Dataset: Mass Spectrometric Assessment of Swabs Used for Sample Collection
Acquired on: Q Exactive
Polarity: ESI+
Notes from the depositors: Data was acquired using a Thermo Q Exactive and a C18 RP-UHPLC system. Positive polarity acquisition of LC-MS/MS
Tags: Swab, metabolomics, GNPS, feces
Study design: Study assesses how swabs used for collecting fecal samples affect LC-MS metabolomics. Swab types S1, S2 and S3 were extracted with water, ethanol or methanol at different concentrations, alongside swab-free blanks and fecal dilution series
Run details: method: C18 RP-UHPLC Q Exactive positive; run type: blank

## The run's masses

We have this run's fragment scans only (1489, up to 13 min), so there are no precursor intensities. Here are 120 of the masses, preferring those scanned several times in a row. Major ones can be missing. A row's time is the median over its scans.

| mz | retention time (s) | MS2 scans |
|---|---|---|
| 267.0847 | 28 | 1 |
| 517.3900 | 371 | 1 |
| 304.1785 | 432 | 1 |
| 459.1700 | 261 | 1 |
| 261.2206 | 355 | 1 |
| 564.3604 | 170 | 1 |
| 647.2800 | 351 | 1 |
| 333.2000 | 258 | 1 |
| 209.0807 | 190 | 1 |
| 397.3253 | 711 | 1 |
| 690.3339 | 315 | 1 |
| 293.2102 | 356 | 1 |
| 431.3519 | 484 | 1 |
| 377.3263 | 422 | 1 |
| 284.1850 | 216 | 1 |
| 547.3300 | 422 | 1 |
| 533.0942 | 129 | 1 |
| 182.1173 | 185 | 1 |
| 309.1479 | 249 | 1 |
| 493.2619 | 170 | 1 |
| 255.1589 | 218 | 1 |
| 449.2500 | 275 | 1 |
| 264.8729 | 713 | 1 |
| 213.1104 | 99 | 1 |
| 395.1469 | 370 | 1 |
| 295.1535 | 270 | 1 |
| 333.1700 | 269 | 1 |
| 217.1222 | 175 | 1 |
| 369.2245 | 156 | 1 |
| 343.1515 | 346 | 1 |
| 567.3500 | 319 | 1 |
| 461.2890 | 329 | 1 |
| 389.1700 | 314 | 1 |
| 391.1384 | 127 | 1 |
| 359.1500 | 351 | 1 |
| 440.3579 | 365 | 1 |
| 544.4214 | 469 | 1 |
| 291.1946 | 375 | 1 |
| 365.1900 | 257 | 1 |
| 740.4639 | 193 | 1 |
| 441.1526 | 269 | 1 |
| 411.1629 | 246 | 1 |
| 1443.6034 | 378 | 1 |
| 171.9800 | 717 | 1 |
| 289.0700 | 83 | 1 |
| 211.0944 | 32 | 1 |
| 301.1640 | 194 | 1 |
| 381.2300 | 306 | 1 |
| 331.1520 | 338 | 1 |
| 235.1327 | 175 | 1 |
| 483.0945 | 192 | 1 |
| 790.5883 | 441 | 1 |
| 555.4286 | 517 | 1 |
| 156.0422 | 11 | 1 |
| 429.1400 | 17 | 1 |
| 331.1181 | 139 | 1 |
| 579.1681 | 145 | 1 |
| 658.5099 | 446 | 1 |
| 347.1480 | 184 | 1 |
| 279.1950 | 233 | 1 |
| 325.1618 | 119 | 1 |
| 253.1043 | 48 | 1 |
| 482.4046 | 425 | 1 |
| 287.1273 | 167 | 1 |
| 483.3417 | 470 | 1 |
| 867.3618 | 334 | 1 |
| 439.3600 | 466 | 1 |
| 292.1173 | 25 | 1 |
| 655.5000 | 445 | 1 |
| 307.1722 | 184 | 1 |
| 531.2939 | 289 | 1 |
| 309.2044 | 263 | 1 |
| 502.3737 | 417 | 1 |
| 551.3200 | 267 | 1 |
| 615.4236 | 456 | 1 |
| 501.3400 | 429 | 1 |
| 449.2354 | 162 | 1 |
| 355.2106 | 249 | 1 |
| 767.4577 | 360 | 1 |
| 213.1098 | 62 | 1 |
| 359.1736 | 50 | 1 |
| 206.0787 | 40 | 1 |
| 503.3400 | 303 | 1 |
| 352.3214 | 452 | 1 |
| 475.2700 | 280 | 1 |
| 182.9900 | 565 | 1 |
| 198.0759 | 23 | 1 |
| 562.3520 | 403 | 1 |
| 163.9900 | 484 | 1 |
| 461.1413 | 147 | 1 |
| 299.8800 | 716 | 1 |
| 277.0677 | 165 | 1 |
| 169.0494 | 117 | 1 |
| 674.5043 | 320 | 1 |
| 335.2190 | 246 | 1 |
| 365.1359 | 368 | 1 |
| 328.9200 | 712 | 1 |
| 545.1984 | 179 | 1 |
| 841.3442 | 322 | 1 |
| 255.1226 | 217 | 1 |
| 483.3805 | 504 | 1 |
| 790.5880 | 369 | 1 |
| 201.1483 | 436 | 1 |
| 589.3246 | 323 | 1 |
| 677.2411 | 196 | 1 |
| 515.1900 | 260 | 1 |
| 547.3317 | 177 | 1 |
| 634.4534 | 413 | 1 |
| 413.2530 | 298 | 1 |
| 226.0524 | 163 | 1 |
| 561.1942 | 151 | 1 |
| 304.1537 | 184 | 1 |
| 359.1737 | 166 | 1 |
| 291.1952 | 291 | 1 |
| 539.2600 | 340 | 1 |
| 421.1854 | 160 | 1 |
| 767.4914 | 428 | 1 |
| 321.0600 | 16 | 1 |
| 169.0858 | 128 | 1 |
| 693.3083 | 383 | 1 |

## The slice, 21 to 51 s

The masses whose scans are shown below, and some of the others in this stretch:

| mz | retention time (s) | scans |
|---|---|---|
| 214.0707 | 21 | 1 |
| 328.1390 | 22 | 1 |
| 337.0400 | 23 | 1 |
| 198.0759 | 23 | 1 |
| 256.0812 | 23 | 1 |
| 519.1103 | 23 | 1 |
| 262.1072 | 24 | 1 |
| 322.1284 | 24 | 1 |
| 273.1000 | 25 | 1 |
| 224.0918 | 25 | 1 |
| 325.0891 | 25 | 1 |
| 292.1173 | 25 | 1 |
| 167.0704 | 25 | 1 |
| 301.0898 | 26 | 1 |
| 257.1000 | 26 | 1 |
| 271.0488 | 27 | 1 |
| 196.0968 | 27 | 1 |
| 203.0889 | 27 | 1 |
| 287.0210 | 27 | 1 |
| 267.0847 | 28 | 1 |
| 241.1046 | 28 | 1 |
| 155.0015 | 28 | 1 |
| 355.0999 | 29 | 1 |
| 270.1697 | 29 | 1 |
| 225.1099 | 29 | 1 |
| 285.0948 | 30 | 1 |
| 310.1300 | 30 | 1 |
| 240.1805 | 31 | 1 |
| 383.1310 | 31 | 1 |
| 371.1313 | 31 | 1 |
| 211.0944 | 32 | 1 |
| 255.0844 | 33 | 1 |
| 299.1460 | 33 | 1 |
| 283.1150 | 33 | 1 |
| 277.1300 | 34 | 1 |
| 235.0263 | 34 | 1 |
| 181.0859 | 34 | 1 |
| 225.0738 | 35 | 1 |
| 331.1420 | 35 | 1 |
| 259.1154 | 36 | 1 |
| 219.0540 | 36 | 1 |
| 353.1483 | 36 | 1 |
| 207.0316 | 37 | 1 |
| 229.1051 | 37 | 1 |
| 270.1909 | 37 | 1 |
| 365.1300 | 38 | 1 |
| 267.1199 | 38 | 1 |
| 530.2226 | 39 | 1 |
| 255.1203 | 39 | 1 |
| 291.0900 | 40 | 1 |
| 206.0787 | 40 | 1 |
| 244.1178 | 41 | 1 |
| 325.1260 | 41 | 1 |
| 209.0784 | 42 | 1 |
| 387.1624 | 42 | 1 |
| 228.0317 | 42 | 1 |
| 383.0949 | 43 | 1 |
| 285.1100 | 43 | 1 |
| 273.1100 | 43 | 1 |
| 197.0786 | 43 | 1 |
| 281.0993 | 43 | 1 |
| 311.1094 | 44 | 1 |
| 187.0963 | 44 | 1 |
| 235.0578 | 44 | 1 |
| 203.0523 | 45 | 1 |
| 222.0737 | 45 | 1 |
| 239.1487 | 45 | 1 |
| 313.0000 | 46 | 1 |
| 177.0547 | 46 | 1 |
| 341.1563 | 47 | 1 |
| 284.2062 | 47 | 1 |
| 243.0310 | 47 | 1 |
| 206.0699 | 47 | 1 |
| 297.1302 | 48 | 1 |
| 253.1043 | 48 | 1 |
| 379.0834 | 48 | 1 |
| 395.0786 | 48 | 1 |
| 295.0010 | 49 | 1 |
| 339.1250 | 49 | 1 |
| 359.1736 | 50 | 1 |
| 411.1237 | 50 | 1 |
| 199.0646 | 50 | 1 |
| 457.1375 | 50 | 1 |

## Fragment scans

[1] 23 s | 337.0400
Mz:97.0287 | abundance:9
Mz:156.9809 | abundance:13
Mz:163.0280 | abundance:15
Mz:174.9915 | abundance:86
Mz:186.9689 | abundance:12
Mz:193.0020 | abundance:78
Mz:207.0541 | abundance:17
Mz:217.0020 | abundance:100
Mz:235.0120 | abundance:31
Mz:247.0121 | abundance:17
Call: Fragments with one fitting formula: 97.0287 C5H5O2+. No formula scored well. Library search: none.

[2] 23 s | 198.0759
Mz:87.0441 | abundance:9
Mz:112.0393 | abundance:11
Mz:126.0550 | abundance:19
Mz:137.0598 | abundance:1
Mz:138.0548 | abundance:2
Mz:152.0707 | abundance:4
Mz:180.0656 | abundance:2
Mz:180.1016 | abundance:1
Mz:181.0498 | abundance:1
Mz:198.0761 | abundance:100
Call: The ion is C9H12NO4+.
Peaks: 198.0761 = C9H12NO4+ (precursor); 181.0498 = C9H9O4+ (loss of NH3); 180.0656 = C9H10NO3+ (loss of H2O); 152.0707 = C8H10NO2+ (loss of CH2O2); 138.0548 = C7H8NO2+ (loss of C2H4O2); 137.0598 = C8H9O2+ (loss of CH3NO2); 126.0550 = C6H8NO2+ (loss of C3H4O2); 112.0393 = C5H6NO2+ (loss of C4H6O2); 87.0441 = C4H7O2+ (loss of C5H5NO2)

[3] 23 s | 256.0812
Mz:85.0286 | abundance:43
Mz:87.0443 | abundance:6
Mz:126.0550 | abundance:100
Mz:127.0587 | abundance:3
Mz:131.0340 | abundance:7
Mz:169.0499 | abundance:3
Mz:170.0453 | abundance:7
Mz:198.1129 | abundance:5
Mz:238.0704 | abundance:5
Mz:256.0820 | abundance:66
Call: The ion is C11H14NO6+.
Structure candidates for C11H13NO6 [M+H]+, most likely first: Diroximel, COC(=O)C=CC(=O)OCCN1C(=O)CCC1=O, p=0.35; 2-(3-hydroxy-2-methyl-4-oxo-1-pyridinyl)pentanedioic acid, Cc1c(O)c(=O)ccn1C(CCC(=O)O)C(=O)O, p=0.20; something else, p=0.45
Peaks: 256.0820 = C11H14NO6+ (precursor); 238.0704 = C11H12NO5+ (loss of H2O); 170.0453 = C7H8NO4+ (loss of C4H6O2); 131.0340 = C5H7O4+ (loss of C6H7NO2); 126.0550 = C6H8NO2+ (loss of C5H6O4); 87.0443 = C4H7O2+ (loss of C7H7NO4); 85.0286 = C4H5O2+ (loss of C7H9NO4)

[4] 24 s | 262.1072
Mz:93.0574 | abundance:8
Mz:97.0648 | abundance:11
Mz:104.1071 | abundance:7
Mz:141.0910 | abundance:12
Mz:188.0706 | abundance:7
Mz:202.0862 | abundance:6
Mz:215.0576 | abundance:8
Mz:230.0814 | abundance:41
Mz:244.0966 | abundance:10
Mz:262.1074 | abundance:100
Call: C14H16NO4+; most likely C14H15NO4 as [M+H]+. No structure assigned.
Peaks: 262.1074 = C14H16NO4+ (precursor); 244.0966 = C14H14NO3+ (loss of H2O); 230.0814 = C13H12NO3+ (loss of CH4O); 215.0576 = C12H9NO3+•; 202.0862 = C12H12NO2+ (loss of C2H4O2); 188.0706 = C11H10NO2+ (loss of C3H6O2); 141.0910 = C8H13O2+ (loss of C6H3NO2); 97.0648 = C6H9O+ (loss of C8H7NO3); 93.0574 = C6H7N+•

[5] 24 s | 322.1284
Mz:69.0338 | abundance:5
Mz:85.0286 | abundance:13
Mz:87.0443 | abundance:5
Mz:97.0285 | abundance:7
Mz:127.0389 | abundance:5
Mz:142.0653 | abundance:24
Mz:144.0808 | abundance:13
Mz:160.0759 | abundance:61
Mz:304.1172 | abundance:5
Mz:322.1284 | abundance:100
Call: C16H20NO6+; most likely C16H19NO6 as [M+H]+. No structure assigned.
Peaks: 322.1284 = C16H20NO6+ (precursor); 304.1172 = C16H18NO5+ (loss of H2O); 160.0759 = C10H10NO+ (loss of C6H10O5); 144.0808 = C10H10N+ (loss of C6H10O6); 142.0653 = C10H8N+ (loss of C6H12O6); 127.0389 = C6H7O3+ (loss of C10H13NO3); 97.0285 = C5H5O2+; 87.0443 = C4H7O2+; 85.0286 = C4H5O2+; 69.0338 = C4H5O+

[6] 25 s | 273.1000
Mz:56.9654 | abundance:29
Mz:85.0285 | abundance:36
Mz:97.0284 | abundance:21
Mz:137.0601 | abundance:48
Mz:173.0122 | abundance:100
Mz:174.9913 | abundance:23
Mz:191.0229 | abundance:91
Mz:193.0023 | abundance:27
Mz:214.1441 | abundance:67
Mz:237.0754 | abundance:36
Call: Fragments with one fitting formula: 85.0285 C4H5O2+. No formula scored well. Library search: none.

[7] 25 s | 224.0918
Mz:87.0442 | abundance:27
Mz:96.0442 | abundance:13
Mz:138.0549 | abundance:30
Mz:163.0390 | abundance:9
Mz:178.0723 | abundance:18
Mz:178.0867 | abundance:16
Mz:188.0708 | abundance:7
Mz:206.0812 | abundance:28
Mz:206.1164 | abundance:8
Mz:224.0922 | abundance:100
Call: C11H14NO4+; most likely C11H13NO4 as [M+H]+. No structure assigned.
Peaks: 224.0922 = C11H14NO4+ (precursor); 206.0812 = C11H12NO3+ (loss of H2O); 188.0708 = C11H10NO2+ (loss of 2 H2O); 178.0867 = C10H12NO2+ (loss of CH2O2); 163.0390 = C9H7O3+ (loss of C2H7NO); 138.0549 = C7H8NO2+ (loss of C4H6O2); 96.0442 = C5H6NO+ (loss of C6H8O3); 87.0442 = C4H7O2+ (loss of C7H7NO2)

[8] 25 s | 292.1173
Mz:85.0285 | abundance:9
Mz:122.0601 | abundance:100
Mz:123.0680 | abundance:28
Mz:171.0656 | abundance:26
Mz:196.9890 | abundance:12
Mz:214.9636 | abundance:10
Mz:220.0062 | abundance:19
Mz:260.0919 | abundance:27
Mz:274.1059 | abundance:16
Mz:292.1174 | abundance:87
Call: Tentative composition C15H18NO5+. May be an in-source fragment.
Peaks: 292.1174 = C15H18NO5+ (precursor); 260.0919 = C14H14NO4+ (loss of CH4O); 171.0656 = C8H11O4+ (loss of C7H7NO); 123.0680 = C7H9NO+•; 122.0601 = C7H8NO+ (loss of C8H10O4); 85.0285 = C4H5O2+

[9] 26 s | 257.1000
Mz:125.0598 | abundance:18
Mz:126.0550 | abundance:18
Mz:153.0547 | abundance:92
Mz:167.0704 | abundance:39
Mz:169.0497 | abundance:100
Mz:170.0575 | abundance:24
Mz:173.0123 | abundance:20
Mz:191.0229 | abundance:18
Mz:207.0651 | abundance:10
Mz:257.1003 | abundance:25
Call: Tentative composition C12H17O6+.
Peaks: 257.1003 = C12H17O6+ (precursor); 207.0651 = C11H11O4+; 170.0575 = C8H10O4+•; 169.0497 = C8H9O4+ (loss of C4H8O2); 167.0704 = C9H11O3+ (loss of C3H6O3); 153.0547 = C8H9O3+ (loss of C4H8O3); 125.0598 = C7H9O2+ (loss of C5H8O4)

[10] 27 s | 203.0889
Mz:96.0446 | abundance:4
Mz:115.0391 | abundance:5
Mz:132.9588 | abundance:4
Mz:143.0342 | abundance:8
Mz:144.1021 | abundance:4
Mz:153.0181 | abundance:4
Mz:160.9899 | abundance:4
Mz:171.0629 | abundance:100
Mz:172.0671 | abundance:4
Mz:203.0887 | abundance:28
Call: C7H16NaO5+; most likely C7H16O5 as [M+Na]+. No structure assigned.
Structure candidates for C7H16O5 [M+Na]+, most likely first: COC(CC(O)C(O)CO)OC (in silico), p=0.07; COC(OC)C(O)C(O)C(C)O (in silico), p=0.04; something else, p=0.89
Peaks: 203.0887 = C7H16NaO5+ (precursor); 171.0629 = C6H12NaO4+ (loss of CH4O); 115.0391 = C5H7O3+

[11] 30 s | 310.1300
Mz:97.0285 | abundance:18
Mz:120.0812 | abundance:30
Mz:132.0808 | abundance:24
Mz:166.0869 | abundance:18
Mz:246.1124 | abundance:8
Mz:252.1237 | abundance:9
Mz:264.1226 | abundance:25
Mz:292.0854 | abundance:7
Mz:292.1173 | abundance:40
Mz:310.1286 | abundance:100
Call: Fragments with one fitting formula: 132.0808 C9H10N+, 120.0812 C8H10N+, 97.0285 C5H5O2+. Commonly read as 120.0812 (phenylalanine immonium), though other structures fit. No formula scored well. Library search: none.

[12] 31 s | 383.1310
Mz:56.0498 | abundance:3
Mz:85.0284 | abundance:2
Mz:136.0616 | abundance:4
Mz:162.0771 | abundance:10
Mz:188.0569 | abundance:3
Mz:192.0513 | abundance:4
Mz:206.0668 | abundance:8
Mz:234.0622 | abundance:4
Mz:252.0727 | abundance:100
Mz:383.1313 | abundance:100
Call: Tentative composition C14H19N6O7+.
Peaks: 383.1313 = C14H19N6O7+ (precursor); 252.0727 = C9H10N5O4+ (loss of C5H9NO3); 136.0616 = C5H6N5+

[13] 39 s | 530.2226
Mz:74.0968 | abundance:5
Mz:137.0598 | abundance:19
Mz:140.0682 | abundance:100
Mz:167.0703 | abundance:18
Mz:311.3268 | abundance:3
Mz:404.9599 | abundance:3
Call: Tentative composition C24H36NO12+. Another ion of the same compound would help confirm this. Some main peaks are unassigned, so the spectrum may be mixed.

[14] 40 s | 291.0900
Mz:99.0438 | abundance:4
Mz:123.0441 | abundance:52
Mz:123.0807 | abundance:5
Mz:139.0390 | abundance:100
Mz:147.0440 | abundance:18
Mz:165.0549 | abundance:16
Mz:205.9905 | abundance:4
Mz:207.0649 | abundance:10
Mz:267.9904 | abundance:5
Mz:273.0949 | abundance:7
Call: Candidate ion formulas, none certain: C12H19O6S+ 0.42. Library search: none.

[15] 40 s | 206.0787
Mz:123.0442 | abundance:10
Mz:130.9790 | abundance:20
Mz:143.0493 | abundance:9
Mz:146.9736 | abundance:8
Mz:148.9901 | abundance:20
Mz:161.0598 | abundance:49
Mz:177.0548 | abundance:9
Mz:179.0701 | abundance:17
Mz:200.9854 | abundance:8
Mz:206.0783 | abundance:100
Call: The ion is C9H13NNaO3+. Another ion of the same compound would help confirm this.

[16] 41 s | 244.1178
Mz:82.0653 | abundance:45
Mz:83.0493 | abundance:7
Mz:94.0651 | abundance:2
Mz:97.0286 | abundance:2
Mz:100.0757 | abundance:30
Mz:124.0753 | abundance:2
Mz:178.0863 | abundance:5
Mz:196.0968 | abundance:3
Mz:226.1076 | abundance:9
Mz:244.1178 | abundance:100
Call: The ion is C11H18NO5+.
Peaks: 244.1178 = C11H18NO5+ (precursor); 226.1076 = C11H16NO4+ (loss of H2O); 196.0968 = C10H14NO3+ (loss of CH4O2); 178.0863 = C10H12NO2+; 124.0753 = C7H10NO+ (loss of C4H8O4); 100.0757 = C5H10NO+ (loss of C6H8O4); 97.0286 = C5H5O2+ (loss of C6H13NO3); 94.0651 = C6H8N+ (loss of C5H10O5); 83.0493 = C5H7O+ (loss of C6H11NO4); 82.0653 = C5H8N+ (loss of C6H10O5)

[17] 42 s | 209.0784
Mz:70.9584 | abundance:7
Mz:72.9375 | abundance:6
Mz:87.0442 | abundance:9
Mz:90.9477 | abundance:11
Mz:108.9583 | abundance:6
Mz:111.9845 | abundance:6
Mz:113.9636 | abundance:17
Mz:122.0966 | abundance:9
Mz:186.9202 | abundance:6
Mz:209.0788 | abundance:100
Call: The ion is C9H14NaO4+. Another ion of the same compound would help confirm this.

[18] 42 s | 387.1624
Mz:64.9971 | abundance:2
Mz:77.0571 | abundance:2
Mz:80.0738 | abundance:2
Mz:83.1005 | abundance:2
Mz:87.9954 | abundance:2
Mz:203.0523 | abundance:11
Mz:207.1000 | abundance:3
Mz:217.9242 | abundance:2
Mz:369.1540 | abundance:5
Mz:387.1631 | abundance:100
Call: Tentative composition C16H28NaO9+.
Peaks: 387.1631 = C16H28NaO9+ (precursor); 369.1540 = C16H26NaO8+ (loss of H2O); 207.1000 = C10H16NaO3+ (loss of C6H12O6); 203.0523 = C6H12NaO6+ (loss of C10H16O3)

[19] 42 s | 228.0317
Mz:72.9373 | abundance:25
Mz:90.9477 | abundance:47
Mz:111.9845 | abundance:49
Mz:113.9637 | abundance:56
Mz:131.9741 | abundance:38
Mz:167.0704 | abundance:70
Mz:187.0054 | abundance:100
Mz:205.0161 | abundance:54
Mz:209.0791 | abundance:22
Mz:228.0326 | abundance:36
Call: Reads as iron adduct ion (FeC8H14NO3+).

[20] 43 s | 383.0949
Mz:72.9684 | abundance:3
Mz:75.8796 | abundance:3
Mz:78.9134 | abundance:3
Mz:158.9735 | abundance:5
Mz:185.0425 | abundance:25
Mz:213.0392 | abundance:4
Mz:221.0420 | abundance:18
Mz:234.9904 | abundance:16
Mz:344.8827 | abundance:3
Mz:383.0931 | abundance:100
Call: The ion is C15H20NaO10+.
Structure candidates for C15H20O10 [M+Na]+, most likely first: Glucosyringic acid, COc1cc(C(=O)O)cc(OC)c1OC1OC(CO)C(O)C(O)C1O, p=0.11; Benzoic acid + 1O, 2MeO, O-Hex, COc1cc(C(=O)OC2OC(CO)C(O)C(O)C2O)cc(OC)c1O, p=0.05; COc1cc(C(=O)OC2C(O)C(O)C(O)C(O)C2O)cc(OC)c1O, p=0.05; COc1cc(C(=O)OC2OC(CO)C(O)C(O)C2O)cc(O)c1OC, p=0.04; COc1cc(C(=O)O)cc(CO)c1OC1OC(CO)C(O)C(O)C1O, p=0.04; something else, p=0.71
Peaks: 383.0931 = C15H20NaO10+ (precursor); 221.0420 = C9H10NaO5+ (loss of C6H10O5); 213.0392 = C9H9O6+ (loss of C6H11NaO4); 185.0425 = C6H10NaO5+ (loss of C9H10O5)

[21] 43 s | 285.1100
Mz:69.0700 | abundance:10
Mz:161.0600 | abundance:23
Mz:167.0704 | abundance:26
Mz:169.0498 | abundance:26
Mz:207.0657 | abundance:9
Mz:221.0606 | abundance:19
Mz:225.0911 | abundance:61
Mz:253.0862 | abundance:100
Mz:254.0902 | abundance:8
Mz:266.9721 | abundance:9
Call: The ion is C17H17O4+.
Peaks: 253.0862 = C16H13O3+ (loss of CH4O); 225.0911 = C15H13O2+ (loss of C2H4O2); 221.0606 = C15H9O2+; 207.0657 = C11H11O4+ (loss of C6H6); 169.0498 = C8H9O4+ (loss of C9H8); 167.0704 = C9H11O3+ (loss of C8H6O); 161.0600 = C10H9O2+ (loss of C7H8O2); 69.0700 = C5H9+

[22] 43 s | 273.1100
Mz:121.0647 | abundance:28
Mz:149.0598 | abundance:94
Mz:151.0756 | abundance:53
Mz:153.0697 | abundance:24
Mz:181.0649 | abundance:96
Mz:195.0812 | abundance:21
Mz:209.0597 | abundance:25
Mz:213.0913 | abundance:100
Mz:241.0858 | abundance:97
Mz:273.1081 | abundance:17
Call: C16H17O4+; most likely C16H16O4 as [M+H]+. No structure assigned. Likely class: Stilbenes.
Structure candidates for C16H16O4 [M+H]+, most likely first: 3,3'-dimethoxystilbene-4,4'-diol, COc1cc(C=Cc2ccc(O)c(OC)c2)ccc1O, p=0.09; COc1ccc(C=Cc2ccc(OC)c(O)c2)cc1O, p=0.07; something else, p=0.84
Peaks: 241.0858 = C15H13O3+ (loss of CH4O); 213.0913 = C14H13O2+ (loss of C2H4O2); 209.0597 = C14H9O2+; 195.0812 = C14H11O+ (loss of C2H6O3); 181.0649 = C13H9O+ (loss of C3H8O3); 153.0697 = C12H9+ (loss of C4H8O4); 151.0756 = C9H11O2+ (loss of C7H6O2); 149.0598 = C9H9O2+ (loss of C7H8O2); 121.0647 = C8H9O+ (loss of C8H8O3)

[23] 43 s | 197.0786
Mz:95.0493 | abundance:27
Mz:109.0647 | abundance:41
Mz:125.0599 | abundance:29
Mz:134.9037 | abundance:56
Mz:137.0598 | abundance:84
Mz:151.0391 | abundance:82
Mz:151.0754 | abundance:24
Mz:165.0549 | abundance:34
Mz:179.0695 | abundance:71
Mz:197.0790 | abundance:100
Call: Tentative composition C8H14NaO4+. This spectrum alone may not be enough to confirm it.

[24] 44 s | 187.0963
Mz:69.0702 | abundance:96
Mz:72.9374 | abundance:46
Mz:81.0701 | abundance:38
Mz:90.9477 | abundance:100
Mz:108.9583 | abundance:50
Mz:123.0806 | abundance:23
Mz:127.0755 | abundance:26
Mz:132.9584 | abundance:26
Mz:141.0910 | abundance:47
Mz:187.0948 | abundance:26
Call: C9H15O4+; most likely C9H14O4 as [M+H]+. No structure assigned.

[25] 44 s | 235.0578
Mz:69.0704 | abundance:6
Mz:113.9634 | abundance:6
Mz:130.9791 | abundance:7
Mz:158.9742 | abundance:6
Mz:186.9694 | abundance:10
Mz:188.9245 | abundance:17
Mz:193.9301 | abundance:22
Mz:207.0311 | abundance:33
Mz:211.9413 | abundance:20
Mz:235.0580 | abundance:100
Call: Reads as siloxane background ion. A better scan would help confirm this.

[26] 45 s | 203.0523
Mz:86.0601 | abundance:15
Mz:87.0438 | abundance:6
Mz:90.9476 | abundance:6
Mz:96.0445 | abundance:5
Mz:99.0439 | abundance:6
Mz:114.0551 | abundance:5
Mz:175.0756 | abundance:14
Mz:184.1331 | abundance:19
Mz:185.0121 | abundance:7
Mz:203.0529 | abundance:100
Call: Fragments with one fitting formula: 96.0445 C5H6NO+, 87.0438 C4H7O2+. No formula scored well. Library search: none.

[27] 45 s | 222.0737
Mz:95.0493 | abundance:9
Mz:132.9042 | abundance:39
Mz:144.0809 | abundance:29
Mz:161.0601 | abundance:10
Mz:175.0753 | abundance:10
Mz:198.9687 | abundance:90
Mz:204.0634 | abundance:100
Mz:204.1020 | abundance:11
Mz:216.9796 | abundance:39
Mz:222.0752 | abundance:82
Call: Mass differences fit H2O to 204.0634. Fragments with one fitting formula: 95.0493 C6H7O+. No formula scored well. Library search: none.

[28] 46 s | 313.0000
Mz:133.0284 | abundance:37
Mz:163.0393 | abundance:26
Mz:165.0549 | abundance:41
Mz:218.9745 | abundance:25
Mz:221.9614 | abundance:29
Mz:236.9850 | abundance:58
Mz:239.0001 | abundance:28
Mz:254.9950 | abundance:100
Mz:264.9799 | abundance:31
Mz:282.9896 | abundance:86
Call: Reads as metal adduct ion.

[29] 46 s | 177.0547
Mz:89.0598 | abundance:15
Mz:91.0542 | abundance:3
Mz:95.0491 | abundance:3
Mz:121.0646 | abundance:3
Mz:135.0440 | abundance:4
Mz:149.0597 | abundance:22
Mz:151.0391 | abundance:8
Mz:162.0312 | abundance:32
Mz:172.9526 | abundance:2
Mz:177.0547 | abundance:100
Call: The ion is C10H9O3+.
Peaks: 177.0547 = C10H9O3+ (precursor); 162.0312 = C9H6O3+•; 151.0391 = C8H7O3+ (loss of C2H2); 149.0597 = C9H9O2+ (loss of CO); 135.0440 = C8H7O2+ (loss of C2H2O); 121.0646 = C8H9O+ (loss of C2O2); 95.0491 = C6H7O+ (loss of C4H2O2); 91.0542 = C7H7+ (loss of C3H2O3)

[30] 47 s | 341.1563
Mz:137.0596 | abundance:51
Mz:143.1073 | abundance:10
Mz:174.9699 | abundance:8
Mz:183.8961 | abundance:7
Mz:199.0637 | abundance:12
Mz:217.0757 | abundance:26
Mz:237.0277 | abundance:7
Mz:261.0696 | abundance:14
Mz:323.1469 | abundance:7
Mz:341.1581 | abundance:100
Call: Mass differences fit H2O to 323.1469. Fragments with one fitting formula: 143.1073 C8H15O2+. No formula scored well. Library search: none.

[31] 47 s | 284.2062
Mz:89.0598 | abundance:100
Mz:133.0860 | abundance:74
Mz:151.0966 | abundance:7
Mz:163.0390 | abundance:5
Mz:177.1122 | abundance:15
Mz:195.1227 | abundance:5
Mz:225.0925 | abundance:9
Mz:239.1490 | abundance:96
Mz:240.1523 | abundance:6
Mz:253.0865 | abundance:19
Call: [M+NH4]+ of C12H26O6; best candidate, uncertain: 3,6,9,12,15-Pentaoxaheptadecan-1-ol, CCOCCOCCOCCOCCOCCO. Likely class: Organooxygen compounds.
Structure candidates for C12H26O6 [M+NH4]+, most likely first: 3,6,9,12,15-Pentaoxaheptadecan-1-ol, CCOCCOCCOCCOCCOCCO, p=0.54; something else, p=0.46
Peaks: 239.1490 = C10H23O6+ (loss of C2H7N); 195.1227 = C8H19O5+ (loss of C4H11NO); 151.0966 = C6H15O4+ (loss of C6H15NO2); 133.0860 = C6H13O3+; 89.0598 = C4H9O2+

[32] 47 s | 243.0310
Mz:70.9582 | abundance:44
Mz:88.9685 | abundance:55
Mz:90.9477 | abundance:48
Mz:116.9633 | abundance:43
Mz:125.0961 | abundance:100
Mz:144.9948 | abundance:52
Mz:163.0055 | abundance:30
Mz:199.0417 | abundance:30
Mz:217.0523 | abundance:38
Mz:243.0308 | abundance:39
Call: Reads as iron adduct ion (FeC9H15O4+).

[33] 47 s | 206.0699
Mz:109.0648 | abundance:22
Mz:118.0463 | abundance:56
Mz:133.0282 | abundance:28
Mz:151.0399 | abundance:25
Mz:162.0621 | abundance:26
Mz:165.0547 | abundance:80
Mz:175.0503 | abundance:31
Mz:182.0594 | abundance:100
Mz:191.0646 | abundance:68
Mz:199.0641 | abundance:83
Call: Reads as calcium adduct ion (CaC7H15N2ONa+).

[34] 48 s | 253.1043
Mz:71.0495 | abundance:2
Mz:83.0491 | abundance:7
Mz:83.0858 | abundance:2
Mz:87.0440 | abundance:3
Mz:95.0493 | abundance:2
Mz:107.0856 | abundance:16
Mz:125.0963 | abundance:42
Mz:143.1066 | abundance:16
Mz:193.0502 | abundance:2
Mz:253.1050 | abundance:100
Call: Fragments with one fitting formula: 125.0963 C8H13O+, 107.0856 C8H11+, 95.0493 C6H7O+, 87.0440 C4H7O2+, 83.0858 C6H11+, 71.0495 C4H7O+. Candidate ion formulas, none certain: C11H18NaO5+ 0.16. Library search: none.

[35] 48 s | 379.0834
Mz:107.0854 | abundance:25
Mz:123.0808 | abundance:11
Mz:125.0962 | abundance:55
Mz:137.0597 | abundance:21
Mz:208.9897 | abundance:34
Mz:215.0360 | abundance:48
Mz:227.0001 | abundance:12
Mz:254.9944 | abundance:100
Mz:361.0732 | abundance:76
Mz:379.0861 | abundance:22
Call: Mass differences fit H2O to 361.0732. Fragments with one fitting formula: 125.0962 C8H13O+, 123.0808 C8H11O+, 107.0854 C8H11+. No formula scored well. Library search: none.

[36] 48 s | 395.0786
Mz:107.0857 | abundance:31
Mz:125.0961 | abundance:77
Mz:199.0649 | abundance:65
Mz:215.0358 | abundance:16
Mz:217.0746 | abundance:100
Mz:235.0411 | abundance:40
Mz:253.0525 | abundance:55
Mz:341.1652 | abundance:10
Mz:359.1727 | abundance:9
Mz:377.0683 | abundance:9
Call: Fragments with one fitting formula: 107.0857 C8H11+. No formula scored well. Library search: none.

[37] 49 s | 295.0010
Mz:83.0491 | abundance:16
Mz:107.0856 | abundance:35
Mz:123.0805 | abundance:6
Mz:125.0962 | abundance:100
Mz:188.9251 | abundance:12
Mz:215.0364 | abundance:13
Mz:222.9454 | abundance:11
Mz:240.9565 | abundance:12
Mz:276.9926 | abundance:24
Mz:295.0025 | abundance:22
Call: No formula scored well. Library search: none.

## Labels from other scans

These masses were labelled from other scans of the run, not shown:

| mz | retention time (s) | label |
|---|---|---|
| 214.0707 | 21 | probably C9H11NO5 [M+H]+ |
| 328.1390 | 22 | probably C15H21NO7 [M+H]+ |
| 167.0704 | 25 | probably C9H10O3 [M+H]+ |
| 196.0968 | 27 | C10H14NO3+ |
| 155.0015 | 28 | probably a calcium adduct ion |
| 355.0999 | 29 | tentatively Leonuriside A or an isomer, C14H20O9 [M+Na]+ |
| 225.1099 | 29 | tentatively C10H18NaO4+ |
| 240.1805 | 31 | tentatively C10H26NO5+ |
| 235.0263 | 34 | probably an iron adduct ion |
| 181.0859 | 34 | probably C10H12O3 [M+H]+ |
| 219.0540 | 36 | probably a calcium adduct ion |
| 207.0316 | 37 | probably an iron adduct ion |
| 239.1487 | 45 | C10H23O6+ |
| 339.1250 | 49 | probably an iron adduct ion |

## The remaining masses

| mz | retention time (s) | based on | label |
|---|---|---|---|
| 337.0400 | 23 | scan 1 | unassigned |
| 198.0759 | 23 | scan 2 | C9H12NO4+ |
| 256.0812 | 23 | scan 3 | C11H14NO6+ |
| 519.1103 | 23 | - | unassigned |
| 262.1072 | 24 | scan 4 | probably C14H15NO4 [M+H]+ |
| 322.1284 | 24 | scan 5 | probably C16H19NO6 [M+H]+ |
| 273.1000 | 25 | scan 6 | unassigned |
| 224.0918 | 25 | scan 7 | probably C11H13NO4 [M+H]+ |
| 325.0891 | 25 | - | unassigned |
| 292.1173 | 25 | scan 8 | tentatively C15H18NO5+ |
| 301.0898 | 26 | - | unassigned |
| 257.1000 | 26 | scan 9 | tentatively C12H17O6+ |
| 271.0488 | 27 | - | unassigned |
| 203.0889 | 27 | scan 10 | probably C7H16O5 [M+Na]+ |
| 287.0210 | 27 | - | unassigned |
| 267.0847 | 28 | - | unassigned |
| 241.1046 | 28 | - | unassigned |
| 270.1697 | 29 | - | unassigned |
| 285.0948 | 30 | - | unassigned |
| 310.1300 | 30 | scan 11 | unassigned |
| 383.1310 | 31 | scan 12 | tentatively C14H19N6O7+ |
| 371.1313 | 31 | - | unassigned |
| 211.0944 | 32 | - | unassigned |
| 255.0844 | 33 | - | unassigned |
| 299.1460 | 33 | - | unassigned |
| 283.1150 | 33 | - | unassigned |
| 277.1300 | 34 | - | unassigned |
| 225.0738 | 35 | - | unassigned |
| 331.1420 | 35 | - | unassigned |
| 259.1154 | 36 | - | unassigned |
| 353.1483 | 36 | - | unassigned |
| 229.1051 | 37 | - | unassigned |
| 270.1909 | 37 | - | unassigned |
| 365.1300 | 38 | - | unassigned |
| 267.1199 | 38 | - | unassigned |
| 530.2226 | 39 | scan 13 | tentatively C24H36NO12+ (the spectrum may be mixed) |
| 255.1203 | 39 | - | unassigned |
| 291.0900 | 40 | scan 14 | unassigned |
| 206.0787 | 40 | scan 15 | probably C9H13NNaO3+ |
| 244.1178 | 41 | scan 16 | C11H18NO5+ |
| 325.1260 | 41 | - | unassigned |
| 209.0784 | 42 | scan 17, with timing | probably [M+Na]+ of the molecule that gives 187.0963 (C9H14O4) |
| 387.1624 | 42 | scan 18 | tentatively C16H28NaO9+ |
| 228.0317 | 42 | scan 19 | probably an iron adduct ion |
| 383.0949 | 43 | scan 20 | C15H20NaO10+ |
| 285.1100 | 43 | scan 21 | C17H17O4+ |
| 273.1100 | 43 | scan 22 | probably C16H16O4 [M+H]+ |
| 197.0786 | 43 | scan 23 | tentatively C8H14NaO4+ |
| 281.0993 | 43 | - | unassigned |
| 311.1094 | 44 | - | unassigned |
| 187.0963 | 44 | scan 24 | probably C9H14O4 [M+H]+ |
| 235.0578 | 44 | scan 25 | probably a siloxane background ion |
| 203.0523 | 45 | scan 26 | unassigned |
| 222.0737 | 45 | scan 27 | unassigned |
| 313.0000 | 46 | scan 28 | probably a metal adduct ion |
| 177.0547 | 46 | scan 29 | C10H9O3+ |
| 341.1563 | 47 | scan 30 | unassigned |
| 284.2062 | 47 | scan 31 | tentatively 3,6,9,12,15-Pentaoxaheptadecan-1-ol, C12H26O6 [M+NH4]+, usually a lab contaminant |
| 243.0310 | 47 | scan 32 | probably an iron adduct ion |
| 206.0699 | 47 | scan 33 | probably a calcium adduct ion |
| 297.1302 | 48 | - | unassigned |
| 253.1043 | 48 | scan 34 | unassigned |
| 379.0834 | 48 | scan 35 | unassigned |
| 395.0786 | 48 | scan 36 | unassigned |
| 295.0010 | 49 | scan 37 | unassigned |
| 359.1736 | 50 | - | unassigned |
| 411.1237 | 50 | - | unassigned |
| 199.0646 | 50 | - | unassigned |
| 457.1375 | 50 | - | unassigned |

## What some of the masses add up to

- At 44 s, 2 masses probably come from one molecule, C9H14O4: 187.0963 [M+H]+ and 209.0784 [M+Na]+.